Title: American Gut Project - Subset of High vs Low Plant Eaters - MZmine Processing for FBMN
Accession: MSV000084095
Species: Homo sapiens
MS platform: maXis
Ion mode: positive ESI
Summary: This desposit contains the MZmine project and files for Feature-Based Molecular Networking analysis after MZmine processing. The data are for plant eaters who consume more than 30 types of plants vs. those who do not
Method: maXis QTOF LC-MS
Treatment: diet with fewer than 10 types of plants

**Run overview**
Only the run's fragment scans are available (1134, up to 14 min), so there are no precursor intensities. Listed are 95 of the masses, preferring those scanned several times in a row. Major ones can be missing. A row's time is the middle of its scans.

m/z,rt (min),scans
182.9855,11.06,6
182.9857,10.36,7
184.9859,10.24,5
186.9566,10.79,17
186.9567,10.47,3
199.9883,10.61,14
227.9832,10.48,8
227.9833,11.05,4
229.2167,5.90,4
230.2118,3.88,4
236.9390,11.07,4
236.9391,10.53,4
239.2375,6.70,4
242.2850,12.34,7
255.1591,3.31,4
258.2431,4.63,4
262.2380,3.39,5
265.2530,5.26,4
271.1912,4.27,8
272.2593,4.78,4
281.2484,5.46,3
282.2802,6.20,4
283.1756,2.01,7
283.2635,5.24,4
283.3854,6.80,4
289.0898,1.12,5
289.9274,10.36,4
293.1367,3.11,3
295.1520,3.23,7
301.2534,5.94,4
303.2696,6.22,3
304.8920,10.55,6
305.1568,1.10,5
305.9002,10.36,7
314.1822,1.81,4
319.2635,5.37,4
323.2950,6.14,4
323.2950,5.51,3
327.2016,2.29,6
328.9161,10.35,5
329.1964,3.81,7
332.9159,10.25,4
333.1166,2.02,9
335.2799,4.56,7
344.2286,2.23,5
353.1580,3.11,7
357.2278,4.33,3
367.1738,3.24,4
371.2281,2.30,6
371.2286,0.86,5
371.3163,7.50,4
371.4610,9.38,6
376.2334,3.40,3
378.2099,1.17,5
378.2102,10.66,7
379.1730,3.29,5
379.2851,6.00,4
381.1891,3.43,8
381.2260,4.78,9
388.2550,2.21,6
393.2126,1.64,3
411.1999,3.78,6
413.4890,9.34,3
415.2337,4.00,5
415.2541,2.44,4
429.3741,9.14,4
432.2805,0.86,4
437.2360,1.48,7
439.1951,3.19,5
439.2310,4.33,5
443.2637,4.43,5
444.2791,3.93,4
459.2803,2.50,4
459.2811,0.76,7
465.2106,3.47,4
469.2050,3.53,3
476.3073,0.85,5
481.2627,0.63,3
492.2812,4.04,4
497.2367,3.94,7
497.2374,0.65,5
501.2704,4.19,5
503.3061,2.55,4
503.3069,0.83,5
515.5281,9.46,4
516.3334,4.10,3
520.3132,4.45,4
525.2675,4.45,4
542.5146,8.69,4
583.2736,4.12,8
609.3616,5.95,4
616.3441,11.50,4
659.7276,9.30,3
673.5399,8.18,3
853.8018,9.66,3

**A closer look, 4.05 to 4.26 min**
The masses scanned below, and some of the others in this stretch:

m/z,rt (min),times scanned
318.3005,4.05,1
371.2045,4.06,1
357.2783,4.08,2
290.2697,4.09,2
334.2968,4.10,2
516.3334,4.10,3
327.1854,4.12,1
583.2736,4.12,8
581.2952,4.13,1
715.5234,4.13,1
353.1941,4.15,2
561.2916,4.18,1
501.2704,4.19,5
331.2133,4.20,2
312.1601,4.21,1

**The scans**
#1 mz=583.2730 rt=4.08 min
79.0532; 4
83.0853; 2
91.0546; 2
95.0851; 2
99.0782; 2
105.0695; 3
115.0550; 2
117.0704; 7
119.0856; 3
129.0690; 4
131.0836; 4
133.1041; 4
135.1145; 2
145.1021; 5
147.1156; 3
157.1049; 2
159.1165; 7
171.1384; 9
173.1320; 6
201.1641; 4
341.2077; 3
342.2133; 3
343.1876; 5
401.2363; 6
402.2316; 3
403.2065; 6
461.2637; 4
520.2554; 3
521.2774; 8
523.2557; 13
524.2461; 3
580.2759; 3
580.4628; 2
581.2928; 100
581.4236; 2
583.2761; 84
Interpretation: Low-mass fragments fit 173.1320 C13H17+, 171.1384 C10H19O2+, 159.1165 C12H15+, 117.0704 C9H9+. No formula scored well. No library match.

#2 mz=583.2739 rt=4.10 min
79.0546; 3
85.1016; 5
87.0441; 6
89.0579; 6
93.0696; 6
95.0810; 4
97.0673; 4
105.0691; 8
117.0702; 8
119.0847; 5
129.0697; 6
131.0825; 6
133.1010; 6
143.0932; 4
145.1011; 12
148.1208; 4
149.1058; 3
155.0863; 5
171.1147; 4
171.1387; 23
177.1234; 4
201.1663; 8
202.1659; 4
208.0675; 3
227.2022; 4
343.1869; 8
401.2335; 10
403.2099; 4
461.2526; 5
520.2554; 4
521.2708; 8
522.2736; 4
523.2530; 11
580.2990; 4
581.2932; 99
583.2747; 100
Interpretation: Neutral losses: C2H4O2 to 523.2530. Low-mass fragments fit 145.1011 C11H13+, 133.1010 C10H13+, 129.0697 C10H9+, 119.0847 C9H11+, 117.0702 C9H9+, 105.0691 C8H9+, 93.0696 C7H9+, 87.0441 C4H7O2+. No formula scored well. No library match.

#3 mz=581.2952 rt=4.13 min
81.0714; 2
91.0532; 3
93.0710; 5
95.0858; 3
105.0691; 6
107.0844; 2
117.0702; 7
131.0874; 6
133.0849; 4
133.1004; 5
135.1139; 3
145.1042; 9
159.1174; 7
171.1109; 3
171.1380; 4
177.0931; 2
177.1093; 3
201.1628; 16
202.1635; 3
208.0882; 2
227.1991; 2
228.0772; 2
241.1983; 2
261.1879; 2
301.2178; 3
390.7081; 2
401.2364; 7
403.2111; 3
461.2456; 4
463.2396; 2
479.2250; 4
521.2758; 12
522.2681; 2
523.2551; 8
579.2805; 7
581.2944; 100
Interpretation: Ion formula probably C30H45O11+.
Peaks:
  91.0532 = C7H7+
  95.0858 = C7H11+
  105.0691 = C8H9+
  107.0844 = C8H11+
  117.0702 = C9H9+
  133.0849 = C6H13O3+
  133.1004 = C10H13+
  159.1174 = C12H15+
  171.1380 = C10H19O2+
  201.1628 = C15H21+
  208.0882 = C15H12O+•
  227.1991 = C14H27O2+
  228.0772 = C14H12O3+•
  401.2364 = C17H37O10+ loss of C13H8O
  403.2111 = C23H31O6+ loss of C7H14O5
  479.2250 = C25H35O9+ loss of C5H10O2
  521.2758 = C28H41O9+ loss of C2H4O2
  523.2551 = C27H39O10+ loss of C3H6O
  581.2944 = precursor
Possible structures for C30H44O11 [M+H]+ (probability):
  CC12CCC3C(CCC4(O)CC(OC5OC(CO)C(O)C(O)C5O)CCC34CO)C1(O)CCC2c1ccc(=O)oc1, p=13%
  other, p=87%

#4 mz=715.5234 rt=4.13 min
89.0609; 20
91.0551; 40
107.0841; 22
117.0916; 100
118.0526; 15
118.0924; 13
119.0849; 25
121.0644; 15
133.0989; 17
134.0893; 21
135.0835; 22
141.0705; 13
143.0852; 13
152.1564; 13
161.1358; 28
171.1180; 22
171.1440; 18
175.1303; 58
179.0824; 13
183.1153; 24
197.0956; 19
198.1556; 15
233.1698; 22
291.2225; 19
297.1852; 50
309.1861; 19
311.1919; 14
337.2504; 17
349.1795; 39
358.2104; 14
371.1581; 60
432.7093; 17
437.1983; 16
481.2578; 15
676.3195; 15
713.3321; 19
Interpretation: Ion formula probably C36H75O13+. This scan alone may not settle the call.

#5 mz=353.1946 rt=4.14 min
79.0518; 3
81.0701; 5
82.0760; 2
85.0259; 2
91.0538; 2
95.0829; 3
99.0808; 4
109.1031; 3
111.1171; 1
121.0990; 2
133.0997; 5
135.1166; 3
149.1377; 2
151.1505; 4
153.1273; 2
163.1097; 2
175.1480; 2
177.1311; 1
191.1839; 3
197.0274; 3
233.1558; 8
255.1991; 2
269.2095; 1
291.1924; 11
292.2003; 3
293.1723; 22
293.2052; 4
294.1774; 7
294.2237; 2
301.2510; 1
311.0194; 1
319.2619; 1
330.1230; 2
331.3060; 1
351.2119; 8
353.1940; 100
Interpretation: Ion formula probably C17H30NaO6+. This scan alone may not settle the call.
Peaks:
  81.0701 = C6H9+
  85.0259 = C2H6NaO2+
  91.0538 = C7H7+
  99.0808 = C6H11O+
  111.1171 = C8H15+
  135.1166 = C10H15+
  153.1273 = C10H17O+
  163.1097 = C9H16NaO+ loss of C8H14O5
  175.1480 = C13H19+
  291.1924 = C16H28NaO3+ loss of CH2O3
  293.1723 = C15H26NaO4+ loss of C2H4O2
  353.1940 = precursor

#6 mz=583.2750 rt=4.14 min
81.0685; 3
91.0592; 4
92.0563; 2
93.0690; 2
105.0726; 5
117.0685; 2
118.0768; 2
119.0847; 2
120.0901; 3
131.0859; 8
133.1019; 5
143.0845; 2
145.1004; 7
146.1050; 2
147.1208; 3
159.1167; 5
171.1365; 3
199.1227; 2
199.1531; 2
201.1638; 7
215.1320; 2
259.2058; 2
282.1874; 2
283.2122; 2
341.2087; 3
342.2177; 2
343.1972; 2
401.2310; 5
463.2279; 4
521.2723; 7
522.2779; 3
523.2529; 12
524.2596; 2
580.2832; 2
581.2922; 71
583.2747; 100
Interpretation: Neutral losses: C2H4O2 to 523.2529. Low-mass fragments fit 159.1167 C12H15+, 145.1004 C11H13+, 133.1019 C10H13+, 131.0859 C10H11+. No formula scored well. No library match.

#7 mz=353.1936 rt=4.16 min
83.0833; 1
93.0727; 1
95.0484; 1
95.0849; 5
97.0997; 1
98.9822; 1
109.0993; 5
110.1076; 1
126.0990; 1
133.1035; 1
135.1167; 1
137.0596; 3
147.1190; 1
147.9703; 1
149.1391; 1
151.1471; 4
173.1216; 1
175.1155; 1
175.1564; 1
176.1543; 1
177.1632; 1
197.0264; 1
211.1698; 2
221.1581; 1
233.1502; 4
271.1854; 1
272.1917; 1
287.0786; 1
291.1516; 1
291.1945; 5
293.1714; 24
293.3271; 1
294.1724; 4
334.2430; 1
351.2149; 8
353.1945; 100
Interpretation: Ion C17H30NaO6+, likely [M+Na]+ of C17H30O6; structure open.
Peaks:
  95.0484 = C6H7O+
  95.0849 = C7H11+
  135.1167 = C10H15+
  137.0596 = C8H9O2+
  151.1471 = C11H19+
  211.1698 = C13H23O2+ loss of C4H7NaO4
  233.1502 = C13H22NaO2+ loss of C4H8O4
  293.1714 = C15H26NaO4+ loss of C2H4O2
  353.1945 = precursor
Possible structures for C17H30O6 [M+Na]+ (probability):
  (3,7-diacetyloxy-2,8-dimethylnonan-5-yl) acetate, CC(=O)OC(CC(OC(C)=O)C(C)C)CC(OC(C)=O)C(C)C, p=11%
  2,2-bis(acetyloxymethyl)nonyl acetate, CCCCCCCC(COC(C)=O)(COC(C)=O)COC(C)=O, p=11%
  other, p=78%

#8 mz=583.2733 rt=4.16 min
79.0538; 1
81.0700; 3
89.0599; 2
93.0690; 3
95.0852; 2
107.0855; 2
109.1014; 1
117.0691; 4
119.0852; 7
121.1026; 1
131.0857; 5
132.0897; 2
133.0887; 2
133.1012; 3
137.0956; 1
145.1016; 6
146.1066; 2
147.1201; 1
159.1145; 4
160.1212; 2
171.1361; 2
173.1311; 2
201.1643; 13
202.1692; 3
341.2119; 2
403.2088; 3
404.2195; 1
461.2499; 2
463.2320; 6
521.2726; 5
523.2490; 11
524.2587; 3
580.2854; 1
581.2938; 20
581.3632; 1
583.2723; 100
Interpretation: Neutral losses: C2H4O2 to 523.2490, C6H12O6 to 403.2088. Low-mass fragments fit 145.1016 C11H13+, 133.1012 C10H13+, 131.0857 C10H11+, 119.0852 C9H11+, 117.0691 C9H9+, 109.1014 C8H13+, 107.0855 C8H11+, 95.0852 C7H11+, 93.0690 C7H9+, 89.0599 C4H9O2+, 81.0700 C6H9+, 79.0538 C6H7+. No formula scored well. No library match.

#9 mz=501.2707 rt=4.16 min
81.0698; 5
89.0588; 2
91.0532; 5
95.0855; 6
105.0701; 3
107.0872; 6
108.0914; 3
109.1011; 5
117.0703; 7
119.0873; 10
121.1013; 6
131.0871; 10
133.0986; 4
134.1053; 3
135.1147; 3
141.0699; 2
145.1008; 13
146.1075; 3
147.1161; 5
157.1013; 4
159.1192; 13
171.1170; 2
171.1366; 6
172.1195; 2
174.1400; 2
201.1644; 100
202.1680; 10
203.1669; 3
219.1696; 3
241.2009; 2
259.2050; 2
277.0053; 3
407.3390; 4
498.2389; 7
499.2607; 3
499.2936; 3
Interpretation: Ion C25H41O10+, likely [M+H]+ of C25H40O10; structure open.
Peaks:
  81.0698 = C6H9+
  91.0532 = C7H7+
  95.0855 = C7H11+
  109.1011 = C8H13+
  117.0703 = C9H9+
  121.1013 = C9H13+
  145.1008 = C11H13+
  147.1161 = C11H15+
  171.1366 = C10H19O2+
  201.1644 = C15H21+

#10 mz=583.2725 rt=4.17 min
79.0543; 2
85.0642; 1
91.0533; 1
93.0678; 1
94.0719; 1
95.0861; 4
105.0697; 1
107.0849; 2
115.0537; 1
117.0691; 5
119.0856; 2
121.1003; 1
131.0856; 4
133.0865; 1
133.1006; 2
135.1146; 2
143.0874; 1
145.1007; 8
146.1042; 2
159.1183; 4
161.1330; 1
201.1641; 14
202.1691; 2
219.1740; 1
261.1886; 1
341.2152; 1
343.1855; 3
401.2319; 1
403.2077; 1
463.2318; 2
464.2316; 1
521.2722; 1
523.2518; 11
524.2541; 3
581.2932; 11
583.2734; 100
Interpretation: Neutral losses: C2H4O2 to 523.2518, C6H12O6 to 403.2077. Low-mass fragments fit 161.1330 C12H17+, 145.1007 C11H13+, 133.1006 C10H13+, 133.0865 C6H13O3+, 131.0856 C10H11+, 121.1003 C9H13+, 119.0856 C9H11+, 117.0691 C9H9+, 115.0537 C9H7+, 107.0849 C8H11+, 105.0697 C8H9+, 95.0861 C7H11+, 91.0533 C7H7+, 79.0543 C6H7+. No formula scored well. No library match.

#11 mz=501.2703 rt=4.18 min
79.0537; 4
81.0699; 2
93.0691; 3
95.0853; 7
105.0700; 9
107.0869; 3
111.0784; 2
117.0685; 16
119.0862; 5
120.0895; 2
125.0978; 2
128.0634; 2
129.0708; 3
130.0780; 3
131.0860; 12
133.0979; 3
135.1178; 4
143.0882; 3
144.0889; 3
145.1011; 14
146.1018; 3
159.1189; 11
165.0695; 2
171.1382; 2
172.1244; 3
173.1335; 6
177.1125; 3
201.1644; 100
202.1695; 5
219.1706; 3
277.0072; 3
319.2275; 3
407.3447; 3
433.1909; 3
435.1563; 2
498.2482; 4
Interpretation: Ion C25H41O10+, likely [M+H]+ of C25H40O10; structure open.
Peaks:
  95.0853 = C7H11+
  105.0700 = C8H9+
  119.0862 = C9H11+
  131.0860 = C10H11+
  145.1011 = C11H13+
  201.1644 = C15H21+

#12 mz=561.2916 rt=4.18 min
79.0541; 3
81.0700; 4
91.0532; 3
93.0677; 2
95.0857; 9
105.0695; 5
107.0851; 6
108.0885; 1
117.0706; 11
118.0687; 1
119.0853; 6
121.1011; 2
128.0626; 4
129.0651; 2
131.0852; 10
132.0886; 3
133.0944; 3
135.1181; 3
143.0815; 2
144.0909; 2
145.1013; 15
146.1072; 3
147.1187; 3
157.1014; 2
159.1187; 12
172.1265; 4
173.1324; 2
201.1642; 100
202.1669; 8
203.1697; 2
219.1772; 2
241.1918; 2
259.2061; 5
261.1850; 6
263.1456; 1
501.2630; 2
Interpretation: Low-mass fragments fit 145.1013 C11H13+, 131.0852 C10H11+, 119.0853 C9H11+, 117.0706 C9H9+, 107.0851 C8H11+, 95.0857 C7H11+. No formula scored well. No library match.

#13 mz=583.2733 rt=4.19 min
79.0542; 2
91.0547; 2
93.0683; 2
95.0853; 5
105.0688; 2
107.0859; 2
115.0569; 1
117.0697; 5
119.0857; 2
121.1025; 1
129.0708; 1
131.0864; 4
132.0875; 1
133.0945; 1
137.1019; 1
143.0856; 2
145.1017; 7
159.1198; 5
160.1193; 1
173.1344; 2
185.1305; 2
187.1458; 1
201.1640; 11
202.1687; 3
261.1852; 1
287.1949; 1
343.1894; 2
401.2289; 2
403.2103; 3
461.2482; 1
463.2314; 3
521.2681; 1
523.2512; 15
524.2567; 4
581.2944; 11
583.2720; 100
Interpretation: Neutral losses: C2H4O2 to 523.2512, C6H12O6 to 403.2103. Low-mass fragments fit 145.1017 C11H13+, 143.0856 C11H11+, 119.0857 C9H11+, 117.0697 C9H9+, 107.0859 C8H11+, 105.0688 C8H9+, 95.0853 C7H11+, 91.0547 C7H7+, 79.0542 C6H7+. Often a marker: 91.0547 (benzyl or tropylium); isomers are possible. No formula scored well. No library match.

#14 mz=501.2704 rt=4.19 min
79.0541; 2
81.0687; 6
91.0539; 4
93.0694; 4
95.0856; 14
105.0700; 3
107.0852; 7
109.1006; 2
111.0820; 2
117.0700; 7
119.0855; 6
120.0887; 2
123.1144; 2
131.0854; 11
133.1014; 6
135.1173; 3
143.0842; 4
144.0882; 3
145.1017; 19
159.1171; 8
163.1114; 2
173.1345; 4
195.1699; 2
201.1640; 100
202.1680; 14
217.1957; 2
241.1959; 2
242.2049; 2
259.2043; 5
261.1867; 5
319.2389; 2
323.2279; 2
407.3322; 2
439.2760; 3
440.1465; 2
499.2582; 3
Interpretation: Ion C25H41O10+, likely [M+H]+ of C25H40O10; structure open.
Peaks:
  81.0687 = C6H9+
  91.0539 = C7H7+
  93.0694 = C7H9+
  95.0856 = C7H11+
  107.0852 = C8H11+
  117.0700 = C9H9+
  119.0855 = C9H11+
  131.0854 = C10H11+
  133.1014 = C10H13+
  145.1017 = C11H13+
  159.1171 = C12H15+
  201.1640 = C15H21+
  259.2043 = C18H27O+

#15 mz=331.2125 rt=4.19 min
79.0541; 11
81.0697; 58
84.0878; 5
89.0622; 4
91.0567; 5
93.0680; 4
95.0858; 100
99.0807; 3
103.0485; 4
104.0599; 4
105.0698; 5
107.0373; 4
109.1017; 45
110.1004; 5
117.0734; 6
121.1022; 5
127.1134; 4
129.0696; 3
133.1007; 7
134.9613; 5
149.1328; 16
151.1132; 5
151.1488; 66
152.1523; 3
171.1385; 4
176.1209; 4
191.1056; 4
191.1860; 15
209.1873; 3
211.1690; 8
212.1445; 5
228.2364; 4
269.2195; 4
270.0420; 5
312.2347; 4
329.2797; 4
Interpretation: Comes out with scan 7, and together they fit one molecule, C17H30O6, as [M+Na]+ there and [M+H]+ here. So this ion is probably C17H31O6+.
Peaks:
  79.0541 = C6H7+
  81.0697 = C6H9+
  95.0858 = C7H11+
  105.0698 = C8H9+
  109.1017 = C8H13+
  133.1007 = C10H13+
  149.1328 = C11H17+ loss of C6H14O6
  211.1690 = C13H23O2+ loss of C4H8O4

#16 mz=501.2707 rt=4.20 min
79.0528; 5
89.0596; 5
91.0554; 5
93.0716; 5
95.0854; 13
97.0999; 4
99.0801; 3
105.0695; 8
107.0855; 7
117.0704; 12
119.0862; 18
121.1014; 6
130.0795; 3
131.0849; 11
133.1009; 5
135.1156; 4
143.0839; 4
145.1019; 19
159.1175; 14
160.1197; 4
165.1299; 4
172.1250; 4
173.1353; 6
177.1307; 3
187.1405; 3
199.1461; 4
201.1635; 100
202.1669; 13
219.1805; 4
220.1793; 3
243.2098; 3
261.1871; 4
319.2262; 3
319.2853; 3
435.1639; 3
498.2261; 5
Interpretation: Ion C25H41O10+, likely [M+H]+ of C25H40O10; structure open.
Peaks:
  89.0596 = C4H9O2+
  95.0854 = C7H11+
  105.0695 = C8H9+
  107.0855 = C8H11+
  117.0704 = C9H9+
  119.0862 = C9H11+
  121.1014 = C9H13+
  131.0849 = C10H11+
  133.1009 = C10H13+
  135.1156 = C10H15+
  201.1635 = C15H21+

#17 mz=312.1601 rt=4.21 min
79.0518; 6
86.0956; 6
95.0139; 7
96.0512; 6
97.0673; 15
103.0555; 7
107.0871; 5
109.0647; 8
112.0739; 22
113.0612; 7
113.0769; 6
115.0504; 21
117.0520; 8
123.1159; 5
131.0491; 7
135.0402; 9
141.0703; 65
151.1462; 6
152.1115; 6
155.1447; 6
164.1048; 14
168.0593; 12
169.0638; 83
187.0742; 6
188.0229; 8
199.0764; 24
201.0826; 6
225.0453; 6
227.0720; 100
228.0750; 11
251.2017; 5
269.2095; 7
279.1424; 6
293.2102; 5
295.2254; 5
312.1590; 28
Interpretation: Ion formula C19H22NO3+; adduct and structure open. This scan alone may not settle the call.

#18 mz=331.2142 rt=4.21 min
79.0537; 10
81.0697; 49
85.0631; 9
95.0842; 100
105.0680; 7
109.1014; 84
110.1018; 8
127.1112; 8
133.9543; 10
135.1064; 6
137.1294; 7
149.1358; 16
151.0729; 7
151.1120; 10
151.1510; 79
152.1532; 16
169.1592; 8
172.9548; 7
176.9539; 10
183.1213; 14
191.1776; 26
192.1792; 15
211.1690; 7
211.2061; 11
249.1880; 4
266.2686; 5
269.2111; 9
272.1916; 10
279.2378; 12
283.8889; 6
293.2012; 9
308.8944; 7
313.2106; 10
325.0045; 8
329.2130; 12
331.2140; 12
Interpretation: Elutes with scan 7, and the two masses fit one molecule, C17H30O6, as [M+Na]+ there and [M+H]+ here. From this scan alone: Neutral losses: C6H12O6 to 151.1510. Low-mass fragments fit 169.1592 C11H21O+, 151.1120 C10H15O+, 109.1014 C8H13+, 81.0697 C6H9+, 79.0537 C6H7+. No formula scored well. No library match.

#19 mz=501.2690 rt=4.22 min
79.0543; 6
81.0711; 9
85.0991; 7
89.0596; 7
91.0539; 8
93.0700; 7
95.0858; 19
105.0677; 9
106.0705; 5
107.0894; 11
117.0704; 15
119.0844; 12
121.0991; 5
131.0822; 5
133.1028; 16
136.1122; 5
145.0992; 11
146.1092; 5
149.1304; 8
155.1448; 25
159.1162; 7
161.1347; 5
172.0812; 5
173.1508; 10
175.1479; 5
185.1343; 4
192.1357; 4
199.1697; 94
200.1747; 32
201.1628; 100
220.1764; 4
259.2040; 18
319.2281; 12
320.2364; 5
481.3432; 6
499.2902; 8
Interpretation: Ion formula probably C25H41O10+. The call may need more than this one scan.
Peaks:
  79.0543 = C6H7+
  89.0596 = C4H9O2+
  91.0539 = C7H7+
  93.0700 = C7H9+
  95.0858 = C7H11+
  117.0704 = C9H9+
  119.0844 = C9H11+
  159.1162 = C12H15+
  175.1479 = C13H19+
  199.1697 = C12H23O2+
  201.1628 = C15H21+
  259.2040 = C18H27O+
  319.2281 = C20H31O3+ loss of C5H10O7

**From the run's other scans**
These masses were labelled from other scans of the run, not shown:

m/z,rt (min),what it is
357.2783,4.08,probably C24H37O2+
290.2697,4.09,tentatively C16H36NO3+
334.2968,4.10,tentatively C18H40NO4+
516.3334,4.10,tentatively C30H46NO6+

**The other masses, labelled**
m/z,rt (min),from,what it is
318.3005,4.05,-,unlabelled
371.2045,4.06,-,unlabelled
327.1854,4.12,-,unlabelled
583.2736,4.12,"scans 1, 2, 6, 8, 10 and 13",unlabelled
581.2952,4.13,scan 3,tentatively C30H45O11+
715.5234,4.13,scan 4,tentatively C36H75O13+
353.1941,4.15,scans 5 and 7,probably C17H30O6 [M+Na]+
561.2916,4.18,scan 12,unlabelled
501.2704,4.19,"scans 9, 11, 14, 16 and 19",probably C25H40O10 [M+H]+
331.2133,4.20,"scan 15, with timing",probably [M+H]+ of the molecule that gives 353.1941 (C17H30O6)
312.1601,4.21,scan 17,probably C19H22NO3+

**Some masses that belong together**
- At 4.15 min, 2 masses probably come from one molecule, C17H30O6: 353.1941 [M+Na]+ and 331.2133 [M+H]+.